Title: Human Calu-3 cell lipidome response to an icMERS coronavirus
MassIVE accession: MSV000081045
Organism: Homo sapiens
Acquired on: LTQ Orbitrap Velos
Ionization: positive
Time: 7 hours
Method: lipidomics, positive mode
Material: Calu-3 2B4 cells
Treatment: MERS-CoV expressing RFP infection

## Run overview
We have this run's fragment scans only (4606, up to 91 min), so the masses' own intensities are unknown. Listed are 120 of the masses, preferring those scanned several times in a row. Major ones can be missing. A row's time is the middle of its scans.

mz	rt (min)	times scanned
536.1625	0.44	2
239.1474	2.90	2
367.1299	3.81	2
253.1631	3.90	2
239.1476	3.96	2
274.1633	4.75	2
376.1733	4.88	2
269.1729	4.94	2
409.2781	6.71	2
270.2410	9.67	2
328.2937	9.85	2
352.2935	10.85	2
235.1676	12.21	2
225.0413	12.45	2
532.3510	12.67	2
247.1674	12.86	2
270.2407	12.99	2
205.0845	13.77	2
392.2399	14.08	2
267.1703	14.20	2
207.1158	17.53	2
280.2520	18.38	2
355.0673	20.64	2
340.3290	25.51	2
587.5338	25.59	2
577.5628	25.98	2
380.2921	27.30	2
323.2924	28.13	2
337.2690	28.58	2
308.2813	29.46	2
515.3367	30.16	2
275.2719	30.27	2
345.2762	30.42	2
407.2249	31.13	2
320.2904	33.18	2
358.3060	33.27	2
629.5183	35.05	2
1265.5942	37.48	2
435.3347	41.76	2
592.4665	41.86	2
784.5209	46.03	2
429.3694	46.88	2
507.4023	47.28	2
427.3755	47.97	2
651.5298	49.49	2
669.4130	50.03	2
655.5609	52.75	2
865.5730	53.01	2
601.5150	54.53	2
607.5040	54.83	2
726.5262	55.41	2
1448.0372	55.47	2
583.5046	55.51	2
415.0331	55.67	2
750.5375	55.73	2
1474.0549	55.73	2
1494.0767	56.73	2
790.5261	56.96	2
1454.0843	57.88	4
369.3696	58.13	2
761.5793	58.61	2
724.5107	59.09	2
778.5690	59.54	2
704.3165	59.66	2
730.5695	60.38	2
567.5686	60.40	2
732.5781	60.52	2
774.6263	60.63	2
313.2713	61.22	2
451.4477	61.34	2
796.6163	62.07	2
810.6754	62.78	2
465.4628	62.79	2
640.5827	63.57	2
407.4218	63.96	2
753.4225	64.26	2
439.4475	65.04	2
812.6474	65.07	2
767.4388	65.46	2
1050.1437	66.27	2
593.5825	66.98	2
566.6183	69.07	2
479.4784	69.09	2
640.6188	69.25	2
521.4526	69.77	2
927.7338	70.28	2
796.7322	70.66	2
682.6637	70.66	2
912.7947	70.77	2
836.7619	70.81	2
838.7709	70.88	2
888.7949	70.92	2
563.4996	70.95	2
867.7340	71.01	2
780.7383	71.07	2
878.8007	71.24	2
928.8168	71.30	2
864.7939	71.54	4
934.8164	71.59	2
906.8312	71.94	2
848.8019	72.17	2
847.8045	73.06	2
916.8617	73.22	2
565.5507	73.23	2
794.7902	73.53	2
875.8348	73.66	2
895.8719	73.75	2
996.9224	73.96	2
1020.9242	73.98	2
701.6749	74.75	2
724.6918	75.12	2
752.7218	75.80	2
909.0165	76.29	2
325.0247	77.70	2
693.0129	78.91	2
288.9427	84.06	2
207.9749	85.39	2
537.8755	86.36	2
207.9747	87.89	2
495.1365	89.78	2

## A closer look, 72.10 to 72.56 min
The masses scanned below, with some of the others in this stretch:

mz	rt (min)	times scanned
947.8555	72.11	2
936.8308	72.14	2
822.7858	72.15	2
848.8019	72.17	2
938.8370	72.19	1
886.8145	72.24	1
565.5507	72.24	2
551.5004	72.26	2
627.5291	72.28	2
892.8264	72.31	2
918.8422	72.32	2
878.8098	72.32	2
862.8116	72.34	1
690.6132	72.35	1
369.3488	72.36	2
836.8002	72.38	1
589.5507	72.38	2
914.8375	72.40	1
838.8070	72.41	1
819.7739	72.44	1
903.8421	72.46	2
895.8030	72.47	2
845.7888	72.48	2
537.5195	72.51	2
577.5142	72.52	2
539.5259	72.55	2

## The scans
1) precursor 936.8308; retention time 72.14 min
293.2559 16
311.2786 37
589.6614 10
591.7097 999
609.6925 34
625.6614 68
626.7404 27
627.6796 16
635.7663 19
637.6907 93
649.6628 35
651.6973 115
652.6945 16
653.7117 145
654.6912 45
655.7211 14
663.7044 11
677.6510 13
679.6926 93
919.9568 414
Best ion formula, uncertain: C61H110NO5+. A better scan would help confirm this.

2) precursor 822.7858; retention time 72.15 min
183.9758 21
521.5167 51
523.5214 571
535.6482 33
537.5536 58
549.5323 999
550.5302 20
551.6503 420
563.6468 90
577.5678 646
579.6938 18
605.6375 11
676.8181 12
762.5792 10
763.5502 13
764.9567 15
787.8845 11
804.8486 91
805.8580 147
Best ion formula, uncertain: C52H104NO5+. A better scan would help confirm this.

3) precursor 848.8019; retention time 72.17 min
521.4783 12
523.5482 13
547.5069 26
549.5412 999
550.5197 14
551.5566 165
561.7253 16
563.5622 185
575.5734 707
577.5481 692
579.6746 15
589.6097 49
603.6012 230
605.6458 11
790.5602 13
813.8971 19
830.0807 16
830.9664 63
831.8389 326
Best ion formula, uncertain: C54H106NO5+. A better scan would help confirm this.

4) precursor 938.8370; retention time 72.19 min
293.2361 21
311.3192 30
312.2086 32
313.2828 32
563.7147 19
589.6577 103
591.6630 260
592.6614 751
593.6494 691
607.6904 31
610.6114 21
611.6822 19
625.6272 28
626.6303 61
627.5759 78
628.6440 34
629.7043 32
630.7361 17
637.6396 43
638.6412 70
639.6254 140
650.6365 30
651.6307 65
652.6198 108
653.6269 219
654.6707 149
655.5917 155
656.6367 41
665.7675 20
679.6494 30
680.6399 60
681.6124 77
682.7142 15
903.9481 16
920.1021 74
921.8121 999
Best ion formula, uncertain: C61H110NO5+. What was isolated is the M+2 isotope of that ion.

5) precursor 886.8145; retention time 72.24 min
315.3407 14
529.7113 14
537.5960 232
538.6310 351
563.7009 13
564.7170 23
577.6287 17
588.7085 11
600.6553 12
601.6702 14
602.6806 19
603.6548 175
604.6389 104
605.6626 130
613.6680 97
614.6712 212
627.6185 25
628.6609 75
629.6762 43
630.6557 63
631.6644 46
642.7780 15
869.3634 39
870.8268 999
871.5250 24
Best ion formula, uncertain: C57H108NO5+.

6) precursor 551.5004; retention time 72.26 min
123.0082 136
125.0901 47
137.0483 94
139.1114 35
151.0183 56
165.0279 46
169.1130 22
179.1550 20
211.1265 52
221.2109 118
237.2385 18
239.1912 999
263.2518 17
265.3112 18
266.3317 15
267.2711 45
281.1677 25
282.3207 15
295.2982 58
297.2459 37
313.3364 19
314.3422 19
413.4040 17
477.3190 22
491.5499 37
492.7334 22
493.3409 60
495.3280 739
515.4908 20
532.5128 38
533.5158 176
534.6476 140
Composition C35H67O4+; not identified further. A better scan would help confirm this.

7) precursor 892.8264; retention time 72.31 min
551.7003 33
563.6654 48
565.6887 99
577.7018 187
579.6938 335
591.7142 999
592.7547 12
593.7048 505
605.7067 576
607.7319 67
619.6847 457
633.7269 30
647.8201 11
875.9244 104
Best ion formula, uncertain: C56H110NO6+.

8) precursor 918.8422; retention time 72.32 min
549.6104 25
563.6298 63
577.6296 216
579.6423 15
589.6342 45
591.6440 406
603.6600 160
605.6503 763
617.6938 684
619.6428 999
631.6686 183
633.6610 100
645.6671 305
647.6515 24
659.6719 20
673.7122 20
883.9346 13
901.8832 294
Composition C58H112NO6+; not identified further. A better scan would help confirm this.

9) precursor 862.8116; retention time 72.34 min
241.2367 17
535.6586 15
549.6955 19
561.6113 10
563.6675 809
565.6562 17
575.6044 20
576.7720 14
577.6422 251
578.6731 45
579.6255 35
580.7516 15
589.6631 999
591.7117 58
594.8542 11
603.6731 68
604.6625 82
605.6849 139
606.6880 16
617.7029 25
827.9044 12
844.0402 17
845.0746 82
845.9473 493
Best ion formula, uncertain: C55H108NO5+. A better scan would help confirm this.

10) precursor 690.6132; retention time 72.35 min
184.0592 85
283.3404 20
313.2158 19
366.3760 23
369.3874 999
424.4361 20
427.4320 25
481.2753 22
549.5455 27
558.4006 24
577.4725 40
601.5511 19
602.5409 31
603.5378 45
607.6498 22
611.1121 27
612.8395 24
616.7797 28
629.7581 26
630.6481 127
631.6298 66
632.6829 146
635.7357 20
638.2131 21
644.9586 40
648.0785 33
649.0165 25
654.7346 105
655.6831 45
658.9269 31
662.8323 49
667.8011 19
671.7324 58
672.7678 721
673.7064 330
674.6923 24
Best ion formula, uncertain: C47H80NO2+. A better scan would help confirm this.

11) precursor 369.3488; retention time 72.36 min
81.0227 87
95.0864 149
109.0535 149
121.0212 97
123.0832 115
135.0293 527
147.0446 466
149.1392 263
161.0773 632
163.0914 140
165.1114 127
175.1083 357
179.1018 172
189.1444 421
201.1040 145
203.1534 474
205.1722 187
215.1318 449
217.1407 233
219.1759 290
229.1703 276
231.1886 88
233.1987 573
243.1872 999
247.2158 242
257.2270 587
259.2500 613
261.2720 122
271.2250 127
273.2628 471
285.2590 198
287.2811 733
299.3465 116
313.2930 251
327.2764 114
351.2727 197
Composition C27H45+; not identified further. A better scan would help confirm this. Much of the strong signal is not assigned to this ion.

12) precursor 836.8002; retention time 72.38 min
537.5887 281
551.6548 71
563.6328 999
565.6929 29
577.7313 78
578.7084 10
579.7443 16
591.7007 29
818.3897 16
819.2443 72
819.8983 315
Best ion formula, uncertain: C53H106NO5+. (p = 0.72)

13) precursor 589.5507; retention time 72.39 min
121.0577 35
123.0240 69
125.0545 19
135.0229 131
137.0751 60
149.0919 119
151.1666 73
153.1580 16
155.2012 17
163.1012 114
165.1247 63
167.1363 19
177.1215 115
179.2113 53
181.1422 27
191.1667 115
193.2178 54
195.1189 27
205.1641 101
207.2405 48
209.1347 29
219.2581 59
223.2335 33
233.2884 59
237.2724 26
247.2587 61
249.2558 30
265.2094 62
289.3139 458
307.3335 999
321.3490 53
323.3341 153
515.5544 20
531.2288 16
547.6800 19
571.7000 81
Best ion formula, uncertain: C39H73O3+.

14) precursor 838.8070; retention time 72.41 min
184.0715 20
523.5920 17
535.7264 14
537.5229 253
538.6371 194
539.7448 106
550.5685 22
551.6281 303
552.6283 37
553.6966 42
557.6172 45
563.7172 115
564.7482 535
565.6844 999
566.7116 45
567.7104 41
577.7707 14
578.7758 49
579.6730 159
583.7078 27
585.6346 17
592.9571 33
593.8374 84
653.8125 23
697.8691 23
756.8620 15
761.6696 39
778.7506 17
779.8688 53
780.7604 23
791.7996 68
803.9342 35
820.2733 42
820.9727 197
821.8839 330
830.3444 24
Best ion formula, uncertain: C53H106NO5+. What was isolated is the M+2 isotope of that ion.

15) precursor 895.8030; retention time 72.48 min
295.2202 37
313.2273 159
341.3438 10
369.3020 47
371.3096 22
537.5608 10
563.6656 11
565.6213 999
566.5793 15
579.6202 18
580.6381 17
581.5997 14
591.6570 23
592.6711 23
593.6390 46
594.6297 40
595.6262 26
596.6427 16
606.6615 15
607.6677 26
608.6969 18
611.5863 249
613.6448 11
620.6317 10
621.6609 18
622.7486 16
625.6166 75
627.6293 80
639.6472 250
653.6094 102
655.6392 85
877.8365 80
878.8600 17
Composition C59H107O5+; not identified further. A better scan would help confirm this. Much of the strong signal is not assigned to this ion.

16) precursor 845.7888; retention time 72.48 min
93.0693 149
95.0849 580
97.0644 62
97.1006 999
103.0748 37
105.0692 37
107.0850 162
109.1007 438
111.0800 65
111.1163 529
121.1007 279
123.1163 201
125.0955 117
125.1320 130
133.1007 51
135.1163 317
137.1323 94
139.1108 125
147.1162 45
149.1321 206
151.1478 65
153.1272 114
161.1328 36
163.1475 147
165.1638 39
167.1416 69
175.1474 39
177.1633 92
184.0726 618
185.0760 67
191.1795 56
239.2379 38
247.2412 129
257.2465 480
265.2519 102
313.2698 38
Fragments with one fitting formula: 163.1475 C12H19+, 153.1272 C10H17O+, 151.1478 C11H19+, 149.1321 C11H17+, 137.1323 C10H17+, 135.1163 C10H15+, 133.1007 C10H13+, 125.1320 C9H17+, 125.0955 C8H13O+, 123.1163 C9H15+, 121.1007 C9H13+, 111.1163 C8H15+, 111.0800 C7H11O+, 109.1007 C8H13+, 107.0850 C8H11+, 97.1006 C7H13+, 97.0644 C6H9O+, 95.0849 C7H11+, 93.0693 C7H9+. No confident formula. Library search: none.

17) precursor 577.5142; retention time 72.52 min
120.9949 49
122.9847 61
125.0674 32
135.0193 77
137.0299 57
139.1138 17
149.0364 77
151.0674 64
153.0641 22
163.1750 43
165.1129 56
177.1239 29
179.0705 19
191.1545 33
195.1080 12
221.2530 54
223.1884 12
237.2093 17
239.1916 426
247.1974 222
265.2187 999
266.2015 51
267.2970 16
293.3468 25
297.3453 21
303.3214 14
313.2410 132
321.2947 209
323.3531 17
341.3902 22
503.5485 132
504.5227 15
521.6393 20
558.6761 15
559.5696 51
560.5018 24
Best ion formula, uncertain: C37H69O4+. A better scan would help confirm this.

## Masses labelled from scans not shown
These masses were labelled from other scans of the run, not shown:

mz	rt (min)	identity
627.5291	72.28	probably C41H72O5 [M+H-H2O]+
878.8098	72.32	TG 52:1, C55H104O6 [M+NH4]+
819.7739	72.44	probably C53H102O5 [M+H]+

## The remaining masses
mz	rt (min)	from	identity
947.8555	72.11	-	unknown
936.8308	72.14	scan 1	tentatively C61H110NO5+
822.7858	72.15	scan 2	tentatively C52H104NO5+
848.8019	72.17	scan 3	tentatively C54H106NO5+
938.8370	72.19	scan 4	perhaps an isotope peak of C61H110NO5+
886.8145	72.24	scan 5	tentatively C57H108NO5+
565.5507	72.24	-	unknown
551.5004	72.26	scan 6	probably C35H67O4+
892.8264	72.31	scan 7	tentatively C56H110NO6+
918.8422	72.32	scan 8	probably C58H112NO6+
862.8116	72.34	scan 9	tentatively C55H108NO5+
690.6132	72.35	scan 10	tentatively C47H80NO2+
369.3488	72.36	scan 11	probably C27H45+ (the spectrum may be mixed)
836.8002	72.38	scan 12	tentatively C53H106NO5+
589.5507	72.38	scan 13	tentatively C39H73O3+
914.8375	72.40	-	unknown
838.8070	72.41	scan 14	perhaps an isotope peak of C53H106NO5+
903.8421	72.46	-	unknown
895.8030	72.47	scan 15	probably C59H107O5+ (the spectrum may be mixed)
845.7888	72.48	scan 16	unknown
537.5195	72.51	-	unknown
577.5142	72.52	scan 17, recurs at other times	tentatively C37H69O4+ (perhaps background, or a peak's tail)
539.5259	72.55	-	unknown